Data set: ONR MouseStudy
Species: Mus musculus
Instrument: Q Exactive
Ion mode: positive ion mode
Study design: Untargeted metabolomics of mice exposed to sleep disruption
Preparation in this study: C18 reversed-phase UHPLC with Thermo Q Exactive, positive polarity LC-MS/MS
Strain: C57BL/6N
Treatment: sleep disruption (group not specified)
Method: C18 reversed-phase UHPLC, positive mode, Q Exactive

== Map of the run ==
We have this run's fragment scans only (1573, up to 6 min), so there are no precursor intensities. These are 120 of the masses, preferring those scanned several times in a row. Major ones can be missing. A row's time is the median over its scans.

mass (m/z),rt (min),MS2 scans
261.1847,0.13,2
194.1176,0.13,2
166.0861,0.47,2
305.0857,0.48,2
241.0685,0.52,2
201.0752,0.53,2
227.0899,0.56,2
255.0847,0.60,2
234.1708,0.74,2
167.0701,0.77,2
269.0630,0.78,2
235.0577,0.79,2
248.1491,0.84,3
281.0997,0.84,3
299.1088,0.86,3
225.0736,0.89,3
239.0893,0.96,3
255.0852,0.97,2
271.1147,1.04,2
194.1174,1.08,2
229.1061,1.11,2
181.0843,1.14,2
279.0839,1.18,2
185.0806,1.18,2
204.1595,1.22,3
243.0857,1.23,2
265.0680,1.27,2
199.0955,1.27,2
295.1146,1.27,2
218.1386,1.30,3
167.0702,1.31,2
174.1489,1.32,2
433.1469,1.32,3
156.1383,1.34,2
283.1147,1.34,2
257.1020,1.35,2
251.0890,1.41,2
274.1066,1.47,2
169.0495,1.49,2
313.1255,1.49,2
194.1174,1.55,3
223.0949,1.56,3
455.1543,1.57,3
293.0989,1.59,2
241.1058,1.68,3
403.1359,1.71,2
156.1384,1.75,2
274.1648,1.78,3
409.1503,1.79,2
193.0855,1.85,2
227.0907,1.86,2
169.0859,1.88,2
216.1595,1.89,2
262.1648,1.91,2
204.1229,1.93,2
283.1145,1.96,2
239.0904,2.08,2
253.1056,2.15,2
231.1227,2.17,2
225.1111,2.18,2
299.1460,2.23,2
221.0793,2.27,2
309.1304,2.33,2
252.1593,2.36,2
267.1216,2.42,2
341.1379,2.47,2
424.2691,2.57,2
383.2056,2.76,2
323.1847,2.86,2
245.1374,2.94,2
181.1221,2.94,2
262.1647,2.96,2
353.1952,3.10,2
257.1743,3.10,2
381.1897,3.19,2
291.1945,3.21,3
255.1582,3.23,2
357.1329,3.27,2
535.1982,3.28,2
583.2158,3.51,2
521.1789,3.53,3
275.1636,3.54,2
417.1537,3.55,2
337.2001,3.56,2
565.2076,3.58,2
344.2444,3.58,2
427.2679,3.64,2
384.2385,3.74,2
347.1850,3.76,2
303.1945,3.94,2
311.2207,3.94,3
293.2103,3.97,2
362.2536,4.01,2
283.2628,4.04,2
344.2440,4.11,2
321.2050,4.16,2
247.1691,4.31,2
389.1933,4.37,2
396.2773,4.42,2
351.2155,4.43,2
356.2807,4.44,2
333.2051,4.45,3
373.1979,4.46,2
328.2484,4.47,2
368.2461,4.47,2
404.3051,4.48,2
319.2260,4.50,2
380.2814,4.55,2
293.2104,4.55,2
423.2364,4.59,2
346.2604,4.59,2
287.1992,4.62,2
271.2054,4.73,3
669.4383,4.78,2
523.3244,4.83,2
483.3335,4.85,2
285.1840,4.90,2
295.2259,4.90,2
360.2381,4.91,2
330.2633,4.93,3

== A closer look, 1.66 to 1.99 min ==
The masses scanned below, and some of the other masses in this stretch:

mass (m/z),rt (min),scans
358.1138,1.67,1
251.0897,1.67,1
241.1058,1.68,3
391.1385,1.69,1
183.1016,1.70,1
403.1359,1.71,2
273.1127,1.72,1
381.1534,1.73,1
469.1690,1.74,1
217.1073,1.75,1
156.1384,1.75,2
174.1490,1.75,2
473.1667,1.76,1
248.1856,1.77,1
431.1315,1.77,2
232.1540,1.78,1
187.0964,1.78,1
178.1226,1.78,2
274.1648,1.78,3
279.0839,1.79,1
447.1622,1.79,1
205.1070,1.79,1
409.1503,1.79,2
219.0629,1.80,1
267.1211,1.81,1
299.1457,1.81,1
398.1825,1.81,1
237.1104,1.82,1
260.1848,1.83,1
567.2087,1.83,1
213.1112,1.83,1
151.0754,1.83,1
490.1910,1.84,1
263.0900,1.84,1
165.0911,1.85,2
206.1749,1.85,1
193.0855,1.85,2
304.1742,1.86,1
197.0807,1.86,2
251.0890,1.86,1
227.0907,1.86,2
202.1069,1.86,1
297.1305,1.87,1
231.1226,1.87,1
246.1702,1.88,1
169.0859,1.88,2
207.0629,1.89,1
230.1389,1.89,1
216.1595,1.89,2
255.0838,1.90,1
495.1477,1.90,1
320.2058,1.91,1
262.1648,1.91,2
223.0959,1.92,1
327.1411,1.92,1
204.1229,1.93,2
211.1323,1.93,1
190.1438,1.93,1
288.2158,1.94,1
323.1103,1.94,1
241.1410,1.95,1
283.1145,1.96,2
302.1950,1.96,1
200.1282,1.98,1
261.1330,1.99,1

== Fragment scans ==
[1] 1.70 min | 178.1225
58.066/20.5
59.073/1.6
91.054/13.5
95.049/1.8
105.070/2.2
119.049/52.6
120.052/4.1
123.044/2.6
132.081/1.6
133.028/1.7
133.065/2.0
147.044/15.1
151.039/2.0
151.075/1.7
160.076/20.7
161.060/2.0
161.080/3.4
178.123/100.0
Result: Likely formula C11H16NO ([M]+, ion C11H16NO+).
Fragment ions: 178.123: precursor; 119.049: C8H7O+ (loss of C3H9N); 105.070: C8H9+ (loss of C3H7NO); 91.054: C7H7+ (loss of C4H9NO); 58.066: C3H8N+ (loss of C8H8O)
Chance of each structure for C11H16NO [M]+: (2-formylphenyl)methyl-trimethylazanium, C[N+](C)(C)Cc1ccccc1C=O (0.15); (3-formylphenyl)methyl-trimethylazanium, C[N+](C)(C)Cc1cccc(C=O)c1 (0.05); trimethyl(phenacyl)azanium, C[N+](C)(C)CC(=O)c1ccccc1 (0.03); none of these (0.77)

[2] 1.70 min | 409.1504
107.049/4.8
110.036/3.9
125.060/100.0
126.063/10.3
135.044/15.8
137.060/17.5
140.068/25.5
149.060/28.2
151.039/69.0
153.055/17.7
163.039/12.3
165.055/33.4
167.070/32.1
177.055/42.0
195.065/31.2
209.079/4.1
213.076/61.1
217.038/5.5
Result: Likely formula C20H24O9 ([M+H]+, ion C20H25O9+).
Fragment ions: 213.076: C10H13O5+ (loss of C10H12O4); 195.065: C10H11O4+; 177.055: C10H9O3+; 167.070: C9H11O3+; 165.055: C9H9O3+; 163.039: C9H7O3+; 153.055: C8H9O3+; 151.039: C8H7O3+; 149.060: C9H9O2+; 137.060: C8H9O2+; 135.044: C8H7O2+; 125.060: C7H9O2+; 107.049: C7H7O+
Chance of each structure for C20H24O9 [M+H]+: COc1cc(C(=O)C(CO)Oc2ccc(C(O)C(O)CO)cc2OC)ccc1O (in silico) (0.08); COc1cc(C(O)C(CO)Oc2c(OC)cc(C(=O)CO)cc2OC)ccc1O (0.03); none of these (0.89)

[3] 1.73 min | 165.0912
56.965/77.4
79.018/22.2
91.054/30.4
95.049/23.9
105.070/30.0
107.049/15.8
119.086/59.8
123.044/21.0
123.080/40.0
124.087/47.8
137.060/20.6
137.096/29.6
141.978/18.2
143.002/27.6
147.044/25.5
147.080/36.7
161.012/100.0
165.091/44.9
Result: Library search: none. No confident formula. Mass differences fit H2O to 147.080, C2H2O to 123.080, CH2O2 to 119.086, C2H4O2 to 105.070. Fragments with one fitting formula: 119.086 C9H11+, 105.070 C8H9+, 91.054 C7H7+, 79.018 C5H3O+.

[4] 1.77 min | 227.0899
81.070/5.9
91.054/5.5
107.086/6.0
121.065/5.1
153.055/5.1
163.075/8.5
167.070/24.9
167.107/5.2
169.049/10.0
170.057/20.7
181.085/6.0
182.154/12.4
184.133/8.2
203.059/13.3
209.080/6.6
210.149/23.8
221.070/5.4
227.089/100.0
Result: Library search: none. No confident formula. Mass differences fit H2O to 209.080, CH2O2 to 181.085, C2H4O2 to 167.070, CH2O2 + H2O to 163.075. Fragments with one fitting formula: 107.086 C8H11+, 91.054 C7H7+, 81.070 C6H9+.

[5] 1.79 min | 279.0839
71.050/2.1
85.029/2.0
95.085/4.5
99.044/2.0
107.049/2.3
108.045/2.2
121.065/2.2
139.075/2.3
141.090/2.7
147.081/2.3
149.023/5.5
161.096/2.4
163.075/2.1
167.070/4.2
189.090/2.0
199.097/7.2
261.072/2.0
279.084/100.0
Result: Best ion formula, uncertain: C12H16NaO6+. This ion alone may not settle the call.
Fragment ions: 279.084: precursor; 261.072: C12H14NaO5+ (loss of H2O); 199.097: C10H15O4+ (loss of C2HNaO2); 167.070: C9H11O3+ (loss of C3H5NaO3); 163.075: C10H11O2+ (loss of C2H5NaO4); 161.096: C11H13O+ (loss of CH3NaO5); 149.023: C8H5O3+; 147.081: C10H11O+ (loss of C2H5NaO5); 141.090: C8H13O2+ (loss of C4H3NaO4); 139.075: C8H11O2+ (loss of C4H5NaO4); 121.065: C8H9O+ (loss of C4H7NaO5); 107.049: C7H7O+ (loss of C5H9NaO5); 99.044: C5H7O2+ (loss of C7H9NaO4); 95.085: C7H11+ (loss of C5H5NaO6); 85.029: C4H5O2+ (loss of C8H11NaO4); 71.050: C4H7O+

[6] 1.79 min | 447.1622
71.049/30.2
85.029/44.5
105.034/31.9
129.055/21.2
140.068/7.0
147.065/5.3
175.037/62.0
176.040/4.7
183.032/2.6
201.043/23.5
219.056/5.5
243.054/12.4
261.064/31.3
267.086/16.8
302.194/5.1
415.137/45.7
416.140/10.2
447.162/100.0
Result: Best ion formula, uncertain: C21H28NaO9+.
Fragment ions: 447.162: precursor; 415.137: C20H24NaO8+ (loss of CH4O); 175.037: C8H8NaO3+; 147.065: C6H11O4+; 129.055: C6H9O3+; 105.034: C7H5O+; 85.029: C4H5O2+; 71.049: C4H7O+

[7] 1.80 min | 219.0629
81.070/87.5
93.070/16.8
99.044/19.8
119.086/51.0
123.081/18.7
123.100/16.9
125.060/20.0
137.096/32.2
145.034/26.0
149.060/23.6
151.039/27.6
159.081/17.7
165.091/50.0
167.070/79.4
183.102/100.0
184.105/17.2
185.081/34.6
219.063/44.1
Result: Composition C10H12NaO4+; not identified further. This ion alone may not settle the call.
Fragment ions: 219.063: precursor; 167.070: C9H11O3+ (loss of CHNaO); 151.039: C8H7O3+ (loss of C2H5NaO); 149.060: C9H9O2+ (loss of CH3NaO2); 125.060: C7H9O2+ (loss of C3H3NaO2); 123.081: C8H11O+ (loss of C2HNaO3); 99.044: C5H7O2+ (loss of C5H5NaO2); 93.070: C7H9+ (loss of C3H3NaO4); 81.070: C6H9+ (loss of C4H3NaO4)

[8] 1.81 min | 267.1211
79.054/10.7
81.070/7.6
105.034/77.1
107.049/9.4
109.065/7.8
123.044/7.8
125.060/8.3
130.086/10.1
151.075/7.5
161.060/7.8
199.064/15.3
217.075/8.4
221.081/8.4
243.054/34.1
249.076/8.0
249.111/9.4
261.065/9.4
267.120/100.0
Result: Composition C12H20NaO5+; not identified further. This ion alone may not settle the call.
Fragment ions: 267.120: precursor; 249.111: C12H18NaO4+ (loss of H2O); 161.060: C10H9O2+; 151.075: C9H11O2+; 125.060: C7H9O2+ (loss of C5H11NaO3); 123.044: C7H7O2+; 109.065: C7H9O+ (loss of C5H11NaO4); 107.049: C7H7O+; 105.034: C7H5O+; 81.070: C6H9+ (loss of C6H11NaO5); 79.054: C6H7+ (loss of C6H13NaO5)

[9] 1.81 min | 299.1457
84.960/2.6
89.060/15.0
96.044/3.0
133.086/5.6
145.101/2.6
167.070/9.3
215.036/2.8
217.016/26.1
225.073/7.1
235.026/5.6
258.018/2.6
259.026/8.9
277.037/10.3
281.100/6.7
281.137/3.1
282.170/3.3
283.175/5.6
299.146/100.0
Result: Best ion formula, uncertain: C14H20N4NaO2+. This ion alone may not settle the call.

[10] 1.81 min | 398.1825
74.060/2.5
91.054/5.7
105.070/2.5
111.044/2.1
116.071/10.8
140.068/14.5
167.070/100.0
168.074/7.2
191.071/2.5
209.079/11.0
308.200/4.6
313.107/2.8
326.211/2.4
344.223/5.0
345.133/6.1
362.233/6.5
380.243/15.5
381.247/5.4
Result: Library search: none. No confident formula. Fragments with one fitting formula: 116.071 C5H10NO2+, 91.054 C7H7+.

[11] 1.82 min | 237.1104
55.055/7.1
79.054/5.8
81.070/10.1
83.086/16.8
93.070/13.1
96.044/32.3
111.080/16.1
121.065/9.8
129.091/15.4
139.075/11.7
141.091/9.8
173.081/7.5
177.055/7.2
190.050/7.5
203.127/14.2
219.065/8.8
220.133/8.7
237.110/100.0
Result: Best ion formula, uncertain: C11H18NaO4+. This ion alone may not settle the call.
Fragment ions: 237.110: precursor; 173.081: C8H13O4+ (loss of C3H5Na); 141.091: C8H13O2+ (loss of C3H5NaO2); 139.075: C8H11O2+ (loss of C3H7NaO2); 129.091: C7H13O2+ (loss of C4H5NaO2); 121.065: C8H9O+; 111.080: C7H11O+ (loss of C4H7NaO3); 93.070: C7H9+ (loss of C4H9NaO4); 83.086: C6H11+ (loss of C5H7NaO4); 81.070: C6H9+ (loss of C5H9NaO4); 79.054: C6H7+ (loss of C5H11NaO4); 55.055: C4H7+ (loss of C7H11NaO4)

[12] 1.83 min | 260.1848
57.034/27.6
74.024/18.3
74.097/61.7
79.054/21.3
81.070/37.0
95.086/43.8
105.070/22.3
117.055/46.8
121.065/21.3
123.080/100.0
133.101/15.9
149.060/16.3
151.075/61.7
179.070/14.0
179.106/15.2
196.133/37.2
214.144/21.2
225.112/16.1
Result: Best ion formula, uncertain: C13H26NO4+.
Fragment ions: 214.144: C11H20NO3+ (loss of C2H6O); 196.133: C11H18NO2+; 179.106: C11H15O2+; 123.080: C8H11O+; 121.065: C8H9O+; 117.055: C5H9O3+ (loss of C8H17NO); 105.070: C8H9+; 95.086: C7H11+ (loss of C6H15NO4); 81.070: C6H9+ (loss of C7H17NO4); 79.054: C6H7+; 57.034: C3H5O+

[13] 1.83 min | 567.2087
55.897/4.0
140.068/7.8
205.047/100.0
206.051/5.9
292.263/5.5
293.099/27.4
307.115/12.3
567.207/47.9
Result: Likely formula C25H36O13 ([M+Na]+, ion C25H36NaO13+).
Fragment ions: 567.207: precursor; 307.115: C14H20NaO6+; 293.099: C13H18NaO6+; 205.047: C9H10NaO4+

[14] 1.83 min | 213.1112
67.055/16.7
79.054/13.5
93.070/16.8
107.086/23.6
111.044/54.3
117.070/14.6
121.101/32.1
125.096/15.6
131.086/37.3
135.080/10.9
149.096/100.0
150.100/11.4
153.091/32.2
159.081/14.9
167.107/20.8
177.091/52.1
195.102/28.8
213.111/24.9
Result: Composition C11H17O4+; not identified further.
Fragment ions: 213.111: precursor; 195.102: C11H15O3+ (loss of H2O); 177.091: C11H13O2+ (loss of 2 H2O); 167.107: C10H15O2+ (loss of CH2O2); 159.081: C11H11O+ (loss of 3 H2O); 153.091: C9H13O2+ (loss of C2H4O2); 149.096: C10H13O+ (loss of CH2O2 + H2O); 135.080: C9H11O+ (loss of C2H6O3); 131.086: C10H11+; 125.096: C8H13O+ (loss of C3H4O3); 117.070: C9H9+; 111.044: C6H7O2+ (loss of C5H10O2); 107.086: C8H11+ (loss of C3H6O4); 93.070: C7H9+ (loss of C4H8O4); 79.054: C6H7+ (loss of C5H10O4); 67.055: C5H7+ (loss of C6H10O4)

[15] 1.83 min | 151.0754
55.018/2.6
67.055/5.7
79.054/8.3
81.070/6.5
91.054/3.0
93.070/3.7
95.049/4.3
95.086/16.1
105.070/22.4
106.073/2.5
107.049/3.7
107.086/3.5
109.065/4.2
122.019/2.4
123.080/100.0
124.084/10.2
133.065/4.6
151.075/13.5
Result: Composition C9H11O2+; not identified further.
Fragment ions: 151.075: precursor; 133.065: C9H9O+ (loss of H2O); 123.080: C8H11O+ (loss of CO); 109.065: C7H9O+ (loss of C2H2O); 105.070: C8H9+ (loss of CH2O2); 95.086: C7H11+ (loss of C2O2); 95.049: C6H7O+ (loss of C3H4O); 81.070: C6H9+ (loss of C3H2O2); 79.054: C6H7+ (loss of C3H4O2); 67.055: C5H7+ (loss of C4H4O2)

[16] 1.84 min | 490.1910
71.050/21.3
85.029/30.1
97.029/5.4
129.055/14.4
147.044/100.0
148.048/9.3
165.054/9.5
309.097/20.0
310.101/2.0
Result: Likely formula C21H28O12 ([M+NH4]+, ion C21H32NO12+). Likely class: Cinnamic acids and derivatives.
Fragment ions: 309.097: C15H17O7+ (loss of C6H15NO5); 165.054: C9H9O3+; 147.044: C9H7O2+; 129.055: C6H9O3+; 97.029: C5H5O2+; 85.029: C4H5O2+; 71.050: C4H7O+

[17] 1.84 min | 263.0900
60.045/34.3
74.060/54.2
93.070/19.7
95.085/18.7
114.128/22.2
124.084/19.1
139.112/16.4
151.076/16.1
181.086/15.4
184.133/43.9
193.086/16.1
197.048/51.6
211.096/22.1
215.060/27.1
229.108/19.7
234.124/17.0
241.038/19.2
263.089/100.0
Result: Composition C12H16NaO5+; not identified further. This ion alone may not settle the call.

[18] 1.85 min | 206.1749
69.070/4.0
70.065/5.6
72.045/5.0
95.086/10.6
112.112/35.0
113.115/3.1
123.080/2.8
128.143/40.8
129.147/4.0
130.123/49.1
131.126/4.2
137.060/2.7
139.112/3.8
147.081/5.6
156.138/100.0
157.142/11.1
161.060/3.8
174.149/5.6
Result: Likely formula C10H23NO3 ([M+H]+, ion C10H24NO3+).
Fragment ions: 174.149: C9H20NO2+ (loss of CH4O); 156.138: C9H18NO+; 130.123: C7H16NO+ (loss of C3H8O2); 128.143: C8H18N+ (loss of C2H6O3); 112.112: C7H14N+; 95.086: C7H11+; 72.045: C3H6NO+; 70.065: C4H8N+

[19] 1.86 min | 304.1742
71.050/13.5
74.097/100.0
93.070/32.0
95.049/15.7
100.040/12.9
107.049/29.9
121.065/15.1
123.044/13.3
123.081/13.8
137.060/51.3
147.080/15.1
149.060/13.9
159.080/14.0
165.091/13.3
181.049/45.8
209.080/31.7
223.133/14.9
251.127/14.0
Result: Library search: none. No confident formula. Fragments with one fitting formula: 100.040 C4H6NO2+, 93.070 C7H9+, 74.097 C4H12N+.

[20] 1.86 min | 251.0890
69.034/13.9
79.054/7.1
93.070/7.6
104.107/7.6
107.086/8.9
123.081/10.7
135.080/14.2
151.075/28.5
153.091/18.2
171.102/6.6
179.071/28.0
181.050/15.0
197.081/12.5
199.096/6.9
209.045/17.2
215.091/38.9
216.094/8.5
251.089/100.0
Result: Likely formula C11H16O5 ([M+Na]+, ion C11H16NaO5+). A better scan would help confirm this.
Fragment ions: 251.089: precursor; 215.091: C10H15O5+ (loss of CHNa); 199.096: C10H15O4+ (loss of CHNaO); 197.081: C10H13O4+ (loss of CH3NaO); 181.050: C9H9O4+; 179.071: C10H11O3+; 171.102: C9H15O3+ (loss of C2HNaO2); 153.091: C9H13O2+ (loss of C2H3NaO3); 151.075: C9H11O2+ (loss of C2H5NaO3); 135.080: C9H11O+ (loss of C2H5NaO4); 123.081: C8H11O+ (loss of C3H5NaO4); 107.086: C8H11+ (loss of C3H5NaO5); 93.070: C7H9+ (loss of C4H7NaO5); 79.054: C6H7+ (loss of C5H9NaO5); 69.034: C4H5O+ (loss of C7H11NaO4)

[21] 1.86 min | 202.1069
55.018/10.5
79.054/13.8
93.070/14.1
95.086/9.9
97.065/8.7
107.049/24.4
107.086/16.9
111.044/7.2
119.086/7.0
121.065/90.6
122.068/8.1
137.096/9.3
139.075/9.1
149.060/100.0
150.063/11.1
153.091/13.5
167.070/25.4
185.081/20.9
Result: Composition C9H16NO4+; not identified further.
Fragment ions: 185.081: C9H13O4+ (loss of NH3); 167.070: C9H11O3+ (loss of H2O + NH3); 149.060: C9H9O2+ (loss of 2 H2O + NH3); 139.075: C8H11O2+ (loss of CH5NO2); 121.065: C8H9O+; 111.044: C6H7O2+ (loss of C3H9NO2); 107.086: C8H11+ (loss of CH5NO4); 107.049: C7H7O+; 97.065: C6H9O+ (loss of C3H7NO3); 95.086: C7H11+ (loss of C2H5NO4); 93.070: C7H9+ (loss of C2H7NO4); 79.054: C6H7+ (loss of C3H9NO4); 55.018: C3H3O+ (loss of C6H13NO3)

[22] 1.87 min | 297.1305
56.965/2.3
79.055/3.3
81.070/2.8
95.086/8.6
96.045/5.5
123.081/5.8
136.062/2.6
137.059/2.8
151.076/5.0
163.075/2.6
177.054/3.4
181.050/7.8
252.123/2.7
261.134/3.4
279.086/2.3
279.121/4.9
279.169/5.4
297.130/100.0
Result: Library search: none. Tentative formulas, best first: C15H21O6+ 0.48. Mass differences fit H2O to 279.121. Fragments with one fitting formula: 95.086 C7H11+, 81.070 C6H9+, 79.055 C6H7+.

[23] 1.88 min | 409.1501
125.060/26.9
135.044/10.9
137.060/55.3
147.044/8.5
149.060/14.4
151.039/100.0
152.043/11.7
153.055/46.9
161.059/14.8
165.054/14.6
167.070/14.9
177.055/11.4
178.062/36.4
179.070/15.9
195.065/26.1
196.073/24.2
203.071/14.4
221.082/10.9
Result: Likely formula C20H24O9 ([M+H]+, ion C20H25O9+).
Fragment ions: 221.082: C12H13O4+ (loss of C8H12O5); 203.071: C12H11O3+; 195.065: C10H11O4+; 179.070: C10H11O3+; 177.055: C10H9O3+; 167.070: C9H11O3+; 165.054: C9H9O3+; 161.059: C10H9O2+; 153.055: C8H9O3+; 151.039: C8H7O3+; 149.060: C9H9O2+; 147.044: C9H7O2+; 137.060: C8H9O2+; 135.044: C8H7O2+; 125.060: C7H9O2+
Chance of each structure for C20H24O9 [M+H]+: COc1cc(C(=O)C(CO)Oc2ccc(C(O)C(O)CO)cc2OC)ccc1O (in silico) (0.14); none of these (0.86)

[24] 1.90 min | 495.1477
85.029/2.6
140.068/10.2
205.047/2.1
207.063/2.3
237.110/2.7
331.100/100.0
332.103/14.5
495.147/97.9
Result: Appears at about the same time as scan 16, and together they fit one molecule, C21H28O12, as [M+NH4]+ there and [M+Na]+ here. Tentatively CC1OC(OCC2OC(OC(=O)C=Cc3ccc(O)cc3)C(O)C(O)C2O)C(O)C(O)C1O or a related isomer (C21H28O12, [M+Na]+).
Chance of each structure for C21H28O12 [M+Na]+: CC1OC(OCC2OC(OC(=O)C=Cc3ccc(O)cc3)C(O)C(O)C2O)C(O)C(O)C1O (0.31); none of these (0.69)

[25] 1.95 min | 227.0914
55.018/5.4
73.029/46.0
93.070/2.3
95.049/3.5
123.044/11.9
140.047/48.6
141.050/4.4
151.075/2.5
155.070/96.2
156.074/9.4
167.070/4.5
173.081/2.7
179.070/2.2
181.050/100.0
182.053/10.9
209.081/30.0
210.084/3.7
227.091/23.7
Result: Composition C11H15O5+; not identified further. Likely class: Organooxygen compounds.
Fragment ions: 227.091: precursor; 209.081: C11H13O4+ (loss of H2O); 181.050: C9H9O4+ (loss of C2H6O); 167.070: C9H11O3+ (loss of C2H4O2); 155.070: C8H11O3+ (loss of C3H4O2); 123.044: C7H7O2+ (loss of C4H8O3); 73.029: C3H5O2+ (loss of C8H10O3); 55.018: C3H3O+ (loss of C8H12O4)

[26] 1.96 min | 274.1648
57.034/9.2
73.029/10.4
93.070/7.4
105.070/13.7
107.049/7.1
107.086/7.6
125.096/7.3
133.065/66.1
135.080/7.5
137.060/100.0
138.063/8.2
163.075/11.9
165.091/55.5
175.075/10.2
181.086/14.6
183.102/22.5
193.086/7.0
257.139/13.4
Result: Composition C13H24NO5+; not identified further.
Fragment ions: 257.139: C13H21O5+ (loss of NH3); 193.086: C11H13O3+; 183.102: C10H15O3+ (loss of C3H9NO2); 181.086: C10H13O3+; 175.075: C11H11O2+; 165.091: C10H13O2+; 163.075: C10H11O2+; 137.060: C8H9O2+; 135.080: C9H11O+; 133.065: C9H9O+; 125.096: C8H13O+ (loss of C5H11NO4); 107.086: C8H11+ (loss of C5H13NO5); 107.049: C7H7O+; 105.070: C8H9+; 93.070: C7H9+ (loss of C6H15NO5); 73.029: C3H5O2+; 57.034: C3H5O+

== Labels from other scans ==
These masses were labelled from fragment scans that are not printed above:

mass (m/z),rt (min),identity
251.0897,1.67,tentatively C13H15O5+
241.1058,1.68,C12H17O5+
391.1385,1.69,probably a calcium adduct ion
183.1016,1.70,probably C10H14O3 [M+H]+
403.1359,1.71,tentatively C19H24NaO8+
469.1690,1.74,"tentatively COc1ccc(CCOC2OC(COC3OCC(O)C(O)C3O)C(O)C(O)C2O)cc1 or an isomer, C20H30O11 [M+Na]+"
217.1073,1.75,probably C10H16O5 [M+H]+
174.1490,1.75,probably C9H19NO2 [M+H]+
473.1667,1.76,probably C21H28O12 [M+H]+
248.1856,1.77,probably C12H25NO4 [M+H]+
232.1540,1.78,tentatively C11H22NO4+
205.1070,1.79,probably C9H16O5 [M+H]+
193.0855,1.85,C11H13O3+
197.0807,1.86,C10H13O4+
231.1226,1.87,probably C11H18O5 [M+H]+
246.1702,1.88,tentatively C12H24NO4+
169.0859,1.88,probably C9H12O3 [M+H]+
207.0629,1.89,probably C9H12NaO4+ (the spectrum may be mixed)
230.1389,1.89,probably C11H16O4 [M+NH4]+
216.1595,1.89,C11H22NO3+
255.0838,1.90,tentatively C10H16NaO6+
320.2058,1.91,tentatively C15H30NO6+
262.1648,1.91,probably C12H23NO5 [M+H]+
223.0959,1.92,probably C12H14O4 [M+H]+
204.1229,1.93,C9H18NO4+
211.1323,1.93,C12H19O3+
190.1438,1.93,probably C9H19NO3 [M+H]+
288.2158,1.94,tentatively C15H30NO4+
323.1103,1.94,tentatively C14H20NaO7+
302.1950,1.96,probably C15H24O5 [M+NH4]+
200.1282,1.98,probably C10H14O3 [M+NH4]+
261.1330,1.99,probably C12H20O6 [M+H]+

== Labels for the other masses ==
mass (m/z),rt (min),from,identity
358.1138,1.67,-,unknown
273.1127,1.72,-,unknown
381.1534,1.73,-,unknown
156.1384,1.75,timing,probably [M+H-H2O]+ of the molecule that gives 174.1490 (C9H19NO2)
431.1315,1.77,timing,probably [M+Na]+ of the molecule that gives 409.1503 (C20H24O9)
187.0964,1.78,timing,probably [M+H-H2O]+ of the molecule that gives 205.1070 (C9H16O5)
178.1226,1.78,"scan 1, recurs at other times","probably C11H16NO [M]+ (perhaps background, or a peak's tail)"
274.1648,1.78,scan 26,C13H24NO5+
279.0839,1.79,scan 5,tentatively C12H16NaO6+
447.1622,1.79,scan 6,tentatively C21H28NaO9+
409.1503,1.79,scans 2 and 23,probably C20H24O9 [M+H]+
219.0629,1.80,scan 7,probably C10H12NaO4+
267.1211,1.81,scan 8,probably C12H20NaO5+
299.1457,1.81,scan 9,tentatively C14H20N4NaO2+
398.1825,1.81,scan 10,unknown
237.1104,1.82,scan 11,tentatively C11H18NaO4+
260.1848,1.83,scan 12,tentatively C13H26NO4+
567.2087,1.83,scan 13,probably C25H36O13 [M+Na]+
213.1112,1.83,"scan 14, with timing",probably [M+H]+ of the molecule that gives 230.1389 (C11H16O4)
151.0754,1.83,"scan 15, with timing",probably [M+H-H2O]+ of the molecule that gives 169.0859 (C9H12O3)
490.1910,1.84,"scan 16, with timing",probably [M+NH4]+ of the molecule that gives 495.1477 (C21H28O12)
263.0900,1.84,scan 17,probably C12H16NaO5+
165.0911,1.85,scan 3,unknown
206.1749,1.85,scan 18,probably C10H23NO3 [M+H]+
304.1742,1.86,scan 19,unknown
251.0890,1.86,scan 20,probably C11H16O5 [M+Na]+
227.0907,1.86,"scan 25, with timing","C11H15O5+, though it may just be [M+Na]+ of the molecule that gives 205.1070 (C9H16O5)"
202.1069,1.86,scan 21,C9H16NO4+
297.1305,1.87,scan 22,unknown
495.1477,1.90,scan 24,"tentatively CC1OC(OCC2OC(OC(=O)C=Cc3ccc(O)cc3)C(O)C(O)C2O)C(O)C(O)C1O or an isomer, C21H28O12 [M+Na]+"
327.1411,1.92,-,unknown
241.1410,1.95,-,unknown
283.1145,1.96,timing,probably [M+Na]+ of the molecule that gives 261.1330 (C12H20O6)

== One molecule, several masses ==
- At 1.75 min, 2 masses probably come from one molecule, C9H19NO2: 174.1490 [M+H]+ and 156.1384 [M+H-H2O]+.
- At 1.79 min, 2 masses probably come from one molecule, C9H16O5: 205.1070 [M+H]+ and 187.0964 [M+H-H2O]+.
- At 1.79 min, 2 masses probably come from one molecule, C20H24O9: 409.1503 [M+H]+ and 431.1315 [M+Na]+.
- At 1.88 min, 2 masses probably come from one molecule, C9H12O3: 169.0859 [M+H]+ and 151.0754 [M+H-H2O]+.
- At 1.89 min, 2 masses probably come from one molecule, C11H16O4: 230.1389 [M+NH4]+ and 213.1112 [M+H]+.
- At 1.90 min, 2 masses probably come from one molecule, tentatively CC1OC(OCC2OC(OC(=O)C=Cc3ccc(O)cc3)C(O)C(O)C2O)C(O)C(O)C1O or an isomer (C21H28O12): 495.1477 [M+Na]+ and 490.1910 [M+NH4]+.
- At 1.99 min, 2 masses probably come from one molecule, C12H20O6: 261.1330 [M+H]+ and 283.1145 [M+Na]+.